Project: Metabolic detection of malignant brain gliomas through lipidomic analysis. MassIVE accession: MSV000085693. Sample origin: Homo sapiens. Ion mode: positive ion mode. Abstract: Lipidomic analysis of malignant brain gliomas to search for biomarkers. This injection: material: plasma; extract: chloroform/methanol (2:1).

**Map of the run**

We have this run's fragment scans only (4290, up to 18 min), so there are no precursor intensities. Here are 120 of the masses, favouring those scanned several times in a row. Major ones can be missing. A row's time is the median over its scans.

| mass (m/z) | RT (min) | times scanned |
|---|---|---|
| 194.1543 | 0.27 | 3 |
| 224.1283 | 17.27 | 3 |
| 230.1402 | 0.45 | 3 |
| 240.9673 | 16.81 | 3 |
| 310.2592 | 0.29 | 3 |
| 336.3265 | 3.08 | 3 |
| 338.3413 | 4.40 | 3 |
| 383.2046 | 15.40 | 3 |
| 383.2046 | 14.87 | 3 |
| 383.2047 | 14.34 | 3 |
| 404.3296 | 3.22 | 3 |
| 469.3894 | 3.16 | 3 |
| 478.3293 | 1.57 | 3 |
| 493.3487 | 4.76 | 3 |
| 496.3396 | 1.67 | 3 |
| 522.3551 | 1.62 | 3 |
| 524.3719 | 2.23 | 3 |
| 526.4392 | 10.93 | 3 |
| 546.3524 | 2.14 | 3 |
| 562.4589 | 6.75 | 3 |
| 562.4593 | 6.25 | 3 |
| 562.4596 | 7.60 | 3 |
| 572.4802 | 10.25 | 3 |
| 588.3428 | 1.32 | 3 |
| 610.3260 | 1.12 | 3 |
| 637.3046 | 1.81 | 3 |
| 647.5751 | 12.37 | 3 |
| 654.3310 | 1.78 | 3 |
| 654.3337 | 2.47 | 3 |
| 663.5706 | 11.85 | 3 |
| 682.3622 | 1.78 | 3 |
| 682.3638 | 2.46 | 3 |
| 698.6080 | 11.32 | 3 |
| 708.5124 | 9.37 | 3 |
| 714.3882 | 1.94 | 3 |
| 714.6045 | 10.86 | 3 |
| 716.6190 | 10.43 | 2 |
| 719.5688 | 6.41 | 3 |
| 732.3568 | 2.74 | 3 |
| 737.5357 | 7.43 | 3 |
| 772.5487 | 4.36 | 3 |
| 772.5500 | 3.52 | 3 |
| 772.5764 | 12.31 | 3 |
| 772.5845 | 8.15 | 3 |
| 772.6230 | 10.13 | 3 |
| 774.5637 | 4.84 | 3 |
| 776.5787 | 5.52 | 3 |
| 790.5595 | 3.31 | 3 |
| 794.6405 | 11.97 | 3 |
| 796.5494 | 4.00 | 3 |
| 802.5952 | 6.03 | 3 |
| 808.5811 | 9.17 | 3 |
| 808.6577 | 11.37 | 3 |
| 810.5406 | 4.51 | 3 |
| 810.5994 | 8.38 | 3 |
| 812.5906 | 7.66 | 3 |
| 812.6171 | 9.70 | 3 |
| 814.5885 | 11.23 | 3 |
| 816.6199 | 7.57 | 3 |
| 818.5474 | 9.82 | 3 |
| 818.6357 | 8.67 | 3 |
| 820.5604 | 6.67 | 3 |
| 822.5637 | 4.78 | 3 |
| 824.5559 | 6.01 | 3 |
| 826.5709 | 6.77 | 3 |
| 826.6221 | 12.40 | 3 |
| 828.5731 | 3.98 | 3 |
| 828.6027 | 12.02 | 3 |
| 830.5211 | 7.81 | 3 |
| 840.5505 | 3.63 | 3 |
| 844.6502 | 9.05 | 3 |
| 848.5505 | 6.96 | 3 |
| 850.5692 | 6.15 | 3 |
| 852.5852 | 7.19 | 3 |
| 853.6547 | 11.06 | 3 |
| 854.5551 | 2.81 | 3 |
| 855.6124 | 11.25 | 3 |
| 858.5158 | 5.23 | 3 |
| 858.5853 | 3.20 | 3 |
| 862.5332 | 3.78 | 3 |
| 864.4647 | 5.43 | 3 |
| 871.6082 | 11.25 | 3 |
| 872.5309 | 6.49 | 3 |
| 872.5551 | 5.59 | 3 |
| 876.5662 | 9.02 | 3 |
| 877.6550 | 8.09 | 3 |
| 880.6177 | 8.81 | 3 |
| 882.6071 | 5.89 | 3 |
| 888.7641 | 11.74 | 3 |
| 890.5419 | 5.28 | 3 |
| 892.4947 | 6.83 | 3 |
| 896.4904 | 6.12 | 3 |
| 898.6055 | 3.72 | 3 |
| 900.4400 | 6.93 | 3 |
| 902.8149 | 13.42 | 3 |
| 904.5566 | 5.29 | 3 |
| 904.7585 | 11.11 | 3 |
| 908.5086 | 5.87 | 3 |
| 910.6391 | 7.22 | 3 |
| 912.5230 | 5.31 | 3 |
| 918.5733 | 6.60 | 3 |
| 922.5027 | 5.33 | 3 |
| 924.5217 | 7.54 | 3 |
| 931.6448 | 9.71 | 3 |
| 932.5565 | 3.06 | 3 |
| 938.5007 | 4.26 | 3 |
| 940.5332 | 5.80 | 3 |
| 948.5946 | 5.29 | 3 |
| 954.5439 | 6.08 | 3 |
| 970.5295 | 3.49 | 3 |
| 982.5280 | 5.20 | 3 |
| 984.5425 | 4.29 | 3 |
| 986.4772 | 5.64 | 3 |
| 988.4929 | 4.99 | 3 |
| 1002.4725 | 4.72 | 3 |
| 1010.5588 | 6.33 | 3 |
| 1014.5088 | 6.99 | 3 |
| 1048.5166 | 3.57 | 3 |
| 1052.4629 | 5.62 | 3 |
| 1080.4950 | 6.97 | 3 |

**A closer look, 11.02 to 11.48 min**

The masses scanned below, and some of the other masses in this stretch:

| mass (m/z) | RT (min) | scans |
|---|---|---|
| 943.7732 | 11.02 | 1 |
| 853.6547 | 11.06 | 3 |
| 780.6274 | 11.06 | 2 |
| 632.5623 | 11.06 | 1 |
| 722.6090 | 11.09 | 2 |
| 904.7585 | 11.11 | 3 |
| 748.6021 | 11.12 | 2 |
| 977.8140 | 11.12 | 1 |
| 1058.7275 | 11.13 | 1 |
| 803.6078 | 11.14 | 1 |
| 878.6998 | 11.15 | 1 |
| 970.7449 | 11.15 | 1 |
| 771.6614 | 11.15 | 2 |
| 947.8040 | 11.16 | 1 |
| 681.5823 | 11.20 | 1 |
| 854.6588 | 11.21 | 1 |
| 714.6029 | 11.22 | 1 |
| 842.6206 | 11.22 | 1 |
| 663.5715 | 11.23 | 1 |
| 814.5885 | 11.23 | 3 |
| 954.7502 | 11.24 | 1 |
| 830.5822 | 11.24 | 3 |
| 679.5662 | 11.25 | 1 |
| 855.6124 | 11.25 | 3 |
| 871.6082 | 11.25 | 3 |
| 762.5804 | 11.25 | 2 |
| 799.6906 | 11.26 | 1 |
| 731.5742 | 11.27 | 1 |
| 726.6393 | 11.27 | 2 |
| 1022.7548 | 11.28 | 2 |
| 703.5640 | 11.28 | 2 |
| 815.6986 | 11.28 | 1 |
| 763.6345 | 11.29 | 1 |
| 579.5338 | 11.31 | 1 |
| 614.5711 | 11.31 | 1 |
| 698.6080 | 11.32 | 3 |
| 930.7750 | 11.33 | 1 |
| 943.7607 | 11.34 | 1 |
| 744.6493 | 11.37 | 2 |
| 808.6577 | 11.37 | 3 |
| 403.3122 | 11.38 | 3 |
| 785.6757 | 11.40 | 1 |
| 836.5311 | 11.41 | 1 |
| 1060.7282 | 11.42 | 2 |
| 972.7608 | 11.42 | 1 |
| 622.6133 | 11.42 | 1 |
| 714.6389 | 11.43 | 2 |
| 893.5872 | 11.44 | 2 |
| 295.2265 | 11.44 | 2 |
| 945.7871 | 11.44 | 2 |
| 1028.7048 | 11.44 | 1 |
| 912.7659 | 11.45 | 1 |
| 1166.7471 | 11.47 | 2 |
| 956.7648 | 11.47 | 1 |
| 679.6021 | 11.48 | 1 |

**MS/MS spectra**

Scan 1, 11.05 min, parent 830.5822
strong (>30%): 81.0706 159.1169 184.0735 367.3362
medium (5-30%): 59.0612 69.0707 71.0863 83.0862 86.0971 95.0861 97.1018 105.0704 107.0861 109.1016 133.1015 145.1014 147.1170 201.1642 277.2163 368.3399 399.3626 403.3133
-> By mass alone: 159.1169 C12H15+, 133.1015 C10H13+, 95.0861 C7H11+, 81.0706 C6H9+, 59.0612 C2H7N2+.

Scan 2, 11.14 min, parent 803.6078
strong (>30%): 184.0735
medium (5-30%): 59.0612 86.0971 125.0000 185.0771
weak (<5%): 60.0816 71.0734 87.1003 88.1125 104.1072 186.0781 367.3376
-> By mass alone: 86.0971 C5H12N+, 59.0612 C2H7N2+.

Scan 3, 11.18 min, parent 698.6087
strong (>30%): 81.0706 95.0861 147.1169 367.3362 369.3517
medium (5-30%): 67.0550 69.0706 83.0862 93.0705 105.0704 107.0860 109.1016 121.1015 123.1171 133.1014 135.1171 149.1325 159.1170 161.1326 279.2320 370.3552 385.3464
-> Likely the lipid CE 18:2;O2 (C45H76O4, [M+NH4]+).

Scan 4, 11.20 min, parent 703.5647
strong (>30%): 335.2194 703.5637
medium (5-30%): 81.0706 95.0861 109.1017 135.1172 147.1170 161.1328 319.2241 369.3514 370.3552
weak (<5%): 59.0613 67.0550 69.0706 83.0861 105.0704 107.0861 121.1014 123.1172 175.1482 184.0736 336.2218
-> Appears at about the same time as scan 3, and the two masses fit one molecule, C45H76O4, as [M+NH4]+ there and [M+Na]+ here. The ion is then C45H76NaO4+.

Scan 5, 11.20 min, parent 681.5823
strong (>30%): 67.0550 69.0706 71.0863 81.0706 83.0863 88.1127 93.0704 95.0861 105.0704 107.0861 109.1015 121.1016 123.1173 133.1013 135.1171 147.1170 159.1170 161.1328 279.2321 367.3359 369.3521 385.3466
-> Composition C45H77O4+; not identified further. This ion alone may not settle the call.

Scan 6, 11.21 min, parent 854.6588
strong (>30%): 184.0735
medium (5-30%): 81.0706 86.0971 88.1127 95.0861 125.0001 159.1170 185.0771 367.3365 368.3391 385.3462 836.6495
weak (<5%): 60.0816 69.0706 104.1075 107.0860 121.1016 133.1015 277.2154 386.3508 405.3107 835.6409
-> The ion is best explained as C49H93NO8P+.

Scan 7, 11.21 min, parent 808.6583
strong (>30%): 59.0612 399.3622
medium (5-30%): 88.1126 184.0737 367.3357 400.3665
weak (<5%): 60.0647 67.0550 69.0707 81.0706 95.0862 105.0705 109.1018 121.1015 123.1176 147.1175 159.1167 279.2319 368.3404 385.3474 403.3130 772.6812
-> By mass alone: 88.1126 C5H14N+, 59.0612 C2H7N2+.

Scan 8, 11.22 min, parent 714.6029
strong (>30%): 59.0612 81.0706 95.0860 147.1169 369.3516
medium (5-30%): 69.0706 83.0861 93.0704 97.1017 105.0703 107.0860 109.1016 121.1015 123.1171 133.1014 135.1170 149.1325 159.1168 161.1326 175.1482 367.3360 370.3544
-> Tentatively the lipid CE 18:2;O3 (C45H76O5, [M+NH4]+).

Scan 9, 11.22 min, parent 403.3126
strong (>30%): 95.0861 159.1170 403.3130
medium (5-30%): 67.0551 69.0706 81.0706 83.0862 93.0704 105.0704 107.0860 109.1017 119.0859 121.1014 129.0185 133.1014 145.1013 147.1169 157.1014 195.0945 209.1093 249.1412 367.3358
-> Tentative formulas, best first: C27H44Cl+, score 0.08. Neutral losses: HCl to 367.3358. By mass alone: 159.1170 C12H15+, 109.1017 C8H13+, 95.0861 C7H11+, 81.0706 C6H9+, 69.0706 C5H9+.

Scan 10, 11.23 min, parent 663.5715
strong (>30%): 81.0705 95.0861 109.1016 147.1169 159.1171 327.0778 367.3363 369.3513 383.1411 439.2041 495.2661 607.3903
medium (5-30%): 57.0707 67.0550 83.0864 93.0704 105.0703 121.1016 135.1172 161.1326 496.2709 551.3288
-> Ion C45H75O3+, likely [M+H]+ of C45H74O3; structure open. Class: Steroids and steroid derivatives.

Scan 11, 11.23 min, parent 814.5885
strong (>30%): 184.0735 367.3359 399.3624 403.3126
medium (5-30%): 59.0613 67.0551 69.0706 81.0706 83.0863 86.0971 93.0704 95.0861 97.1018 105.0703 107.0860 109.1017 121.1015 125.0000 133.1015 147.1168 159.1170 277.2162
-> By mass alone: 159.1170 C12H15+, 109.1017 C8H13+, 95.0861 C7H11+, 86.0971 C5H12N+, 81.0706 C6H9+.

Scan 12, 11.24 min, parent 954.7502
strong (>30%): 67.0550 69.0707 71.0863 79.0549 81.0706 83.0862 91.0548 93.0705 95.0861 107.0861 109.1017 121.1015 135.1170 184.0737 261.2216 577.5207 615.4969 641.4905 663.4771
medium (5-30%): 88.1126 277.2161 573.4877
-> By mass alone: 109.1017 C8H13+, 95.0861 C7H11+, 93.0705 C7H9+, 81.0706 C6H9+, 67.0550 C5H7+.

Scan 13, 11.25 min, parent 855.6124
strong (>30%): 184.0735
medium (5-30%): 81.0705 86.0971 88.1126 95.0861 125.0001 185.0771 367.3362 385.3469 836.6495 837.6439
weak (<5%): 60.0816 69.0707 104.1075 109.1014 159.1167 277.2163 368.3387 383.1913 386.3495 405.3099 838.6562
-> By mass alone: 95.0861 C7H11+, 88.1126 C5H14N+, 86.0971 C5H12N+, 81.0705 C6H9+.

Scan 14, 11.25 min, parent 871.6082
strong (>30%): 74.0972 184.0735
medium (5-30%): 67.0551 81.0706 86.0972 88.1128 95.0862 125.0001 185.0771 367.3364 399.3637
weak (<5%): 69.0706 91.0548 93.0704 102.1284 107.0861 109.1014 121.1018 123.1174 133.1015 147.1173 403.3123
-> By mass alone: 95.0862 C7H11+, 88.1128 C5H14N+, 86.0972 C5H12N+, 81.0706 C6H9+, 74.0972 C4H12N+.

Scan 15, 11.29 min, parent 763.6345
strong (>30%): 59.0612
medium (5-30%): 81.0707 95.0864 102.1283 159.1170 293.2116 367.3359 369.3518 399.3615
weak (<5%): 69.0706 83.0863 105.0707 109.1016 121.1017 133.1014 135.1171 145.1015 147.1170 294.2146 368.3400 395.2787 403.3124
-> Ion formula probably C49H83N2O4+. This ion alone may not settle the call.

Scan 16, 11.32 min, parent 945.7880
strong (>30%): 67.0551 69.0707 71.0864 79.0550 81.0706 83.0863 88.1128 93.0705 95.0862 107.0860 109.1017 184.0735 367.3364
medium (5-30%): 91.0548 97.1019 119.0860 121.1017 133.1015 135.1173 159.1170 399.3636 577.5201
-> By mass alone: 109.1017 C8H13+, 95.0862 C7H11+, 88.1128 C5H14N+, 81.0706 C6H9+, 67.0551 C5H7+.

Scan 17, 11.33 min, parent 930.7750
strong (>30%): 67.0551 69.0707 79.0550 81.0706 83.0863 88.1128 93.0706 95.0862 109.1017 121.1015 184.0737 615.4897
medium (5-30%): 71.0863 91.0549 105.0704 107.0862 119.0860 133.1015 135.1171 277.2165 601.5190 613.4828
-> By mass alone: 109.1017 C8H13+, 95.0862 C7H11+, 88.1128 C5H14N+, 81.0706 C6H9+, 67.0551 C5H7+.

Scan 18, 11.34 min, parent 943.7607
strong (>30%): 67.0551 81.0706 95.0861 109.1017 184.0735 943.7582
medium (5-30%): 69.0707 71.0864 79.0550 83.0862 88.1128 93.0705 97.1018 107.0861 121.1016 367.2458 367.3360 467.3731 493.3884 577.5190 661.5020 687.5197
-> By mass alone: 109.1017 C8H13+, 95.0861 C7H11+, 83.0862 C6H11+, 81.0706 C6H9+, 67.0551 C5H7+.

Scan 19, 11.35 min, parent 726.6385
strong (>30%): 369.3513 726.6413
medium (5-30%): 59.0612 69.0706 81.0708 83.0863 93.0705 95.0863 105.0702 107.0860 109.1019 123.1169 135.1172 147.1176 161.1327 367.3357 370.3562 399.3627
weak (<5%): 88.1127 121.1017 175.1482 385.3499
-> Ion C47H84NO4+, likely [M+NH4]+ of C47H80O4; structure open. Class: Steroids and steroid derivatives.

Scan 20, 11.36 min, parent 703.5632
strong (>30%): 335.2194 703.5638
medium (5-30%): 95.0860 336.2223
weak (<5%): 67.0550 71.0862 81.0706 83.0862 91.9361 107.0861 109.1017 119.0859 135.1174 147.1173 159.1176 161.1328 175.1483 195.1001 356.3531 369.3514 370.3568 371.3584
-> Comes out with scan 3, and the two masses fit one molecule, C45H76O4, as [M+NH4]+ there and [M+Na]+ here. So this ion is probably C45H76NaO4+.

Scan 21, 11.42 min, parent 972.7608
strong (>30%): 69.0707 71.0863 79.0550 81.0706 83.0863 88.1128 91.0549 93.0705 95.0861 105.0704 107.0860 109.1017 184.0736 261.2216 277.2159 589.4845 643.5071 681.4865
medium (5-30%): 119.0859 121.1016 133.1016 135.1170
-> By mass alone: 109.1017 C8H13+, 95.0861 C7H11+, 93.0705 C7H9+, 88.1128 C5H14N+, 81.0706 C6H9+.

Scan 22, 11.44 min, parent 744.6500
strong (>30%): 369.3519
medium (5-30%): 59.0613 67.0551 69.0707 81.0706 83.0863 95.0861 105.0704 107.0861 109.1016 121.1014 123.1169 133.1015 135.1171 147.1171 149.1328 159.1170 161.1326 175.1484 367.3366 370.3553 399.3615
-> Ion C47H86NO5+, likely [M+NH4]+ of C47H82O5; structure open.

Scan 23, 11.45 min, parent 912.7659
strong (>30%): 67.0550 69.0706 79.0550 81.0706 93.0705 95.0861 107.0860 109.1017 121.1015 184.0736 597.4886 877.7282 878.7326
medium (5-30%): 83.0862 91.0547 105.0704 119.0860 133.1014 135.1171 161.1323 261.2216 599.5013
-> By mass alone: 95.0861 C7H11+, 93.0705 C7H9+, 81.0706 C6H9+, 79.0550 C6H7+, 67.0550 C5H7+.

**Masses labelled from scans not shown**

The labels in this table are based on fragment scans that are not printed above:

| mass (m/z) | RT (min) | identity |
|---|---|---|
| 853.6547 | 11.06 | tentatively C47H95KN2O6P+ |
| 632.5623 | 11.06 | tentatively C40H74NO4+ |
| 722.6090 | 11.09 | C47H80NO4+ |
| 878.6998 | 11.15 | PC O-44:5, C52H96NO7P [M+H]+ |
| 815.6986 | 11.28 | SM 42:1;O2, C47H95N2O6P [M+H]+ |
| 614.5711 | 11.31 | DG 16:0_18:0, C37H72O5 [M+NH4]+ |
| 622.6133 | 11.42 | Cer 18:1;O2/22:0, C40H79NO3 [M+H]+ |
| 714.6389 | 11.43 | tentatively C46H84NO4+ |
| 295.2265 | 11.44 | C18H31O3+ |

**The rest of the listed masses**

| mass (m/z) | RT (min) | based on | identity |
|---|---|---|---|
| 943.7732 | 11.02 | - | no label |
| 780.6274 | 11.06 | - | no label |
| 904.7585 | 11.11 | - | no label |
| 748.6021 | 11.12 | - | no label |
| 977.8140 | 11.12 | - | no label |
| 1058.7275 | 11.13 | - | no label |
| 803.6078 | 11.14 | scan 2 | no label |
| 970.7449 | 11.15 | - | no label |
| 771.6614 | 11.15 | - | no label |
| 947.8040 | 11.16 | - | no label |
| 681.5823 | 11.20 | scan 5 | probably C45H77O4+ |
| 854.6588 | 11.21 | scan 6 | C49H93NO8P+ |
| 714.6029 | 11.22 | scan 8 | tentatively CE 18:2;O3, C45H76O5 [M+NH4]+ |
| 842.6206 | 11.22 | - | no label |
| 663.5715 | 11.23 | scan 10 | probably C45H74O3 [M+H]+ |
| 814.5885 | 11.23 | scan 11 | no label |
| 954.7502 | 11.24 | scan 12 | no label |
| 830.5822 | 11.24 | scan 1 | no label |
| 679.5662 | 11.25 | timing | probably [M+H-H2O]+ of the molecule that gives 714.6029 (tentatively CE 18:2;O3) |
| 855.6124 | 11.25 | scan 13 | no label |
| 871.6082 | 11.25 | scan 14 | no label |
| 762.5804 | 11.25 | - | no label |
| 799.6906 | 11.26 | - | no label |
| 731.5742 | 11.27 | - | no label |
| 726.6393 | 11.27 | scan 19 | probably C47H80O4 [M+NH4]+ |
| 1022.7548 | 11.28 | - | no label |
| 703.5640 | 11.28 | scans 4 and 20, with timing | probably [M+Na]+ of the molecule that gives 698.6080 (likely CE 18:2;O2) |
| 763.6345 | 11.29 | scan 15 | tentatively C49H83N2O4+ |
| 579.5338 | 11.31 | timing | probably [M+H-H2O]+ of the molecule that gives 614.5711 (DG 16:0_18:0) |
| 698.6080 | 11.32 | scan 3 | likely CE 18:2;O2, C45H76O4 [M+NH4]+ |
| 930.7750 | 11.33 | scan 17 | no label |
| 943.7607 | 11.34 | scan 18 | no label |
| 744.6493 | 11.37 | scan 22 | probably C47H82O5 [M+NH4]+ |
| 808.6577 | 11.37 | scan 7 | no label |
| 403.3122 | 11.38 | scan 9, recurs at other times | no label (perhaps background, or a peak's tail) |
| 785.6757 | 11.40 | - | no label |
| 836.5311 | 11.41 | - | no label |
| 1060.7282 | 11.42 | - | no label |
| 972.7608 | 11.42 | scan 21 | no label |
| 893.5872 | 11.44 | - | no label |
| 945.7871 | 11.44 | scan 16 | no label |
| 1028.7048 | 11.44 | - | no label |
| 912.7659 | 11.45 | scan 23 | no label |
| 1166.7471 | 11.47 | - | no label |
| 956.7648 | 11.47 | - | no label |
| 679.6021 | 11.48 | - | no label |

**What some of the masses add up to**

- At 11.22 min, 2 masses probably come from one molecule, tentatively CE 18:2;O3 (C45H76O5): 714.6029 [M+NH4]+ and 679.5662 [M+H-H2O]+.
- At 11.31 min, 2 masses probably come from one molecule, DG 16:0_18:0 (C37H72O5): 614.5711 [M+NH4]+ and 579.5338 [M+H-H2O]+.
- At 11.32 min, 2 masses probably come from one molecule, likely CE 18:2;O2 (C45H76O4): 698.6080 [M+NH4]+ and 703.5640 [M+Na]+.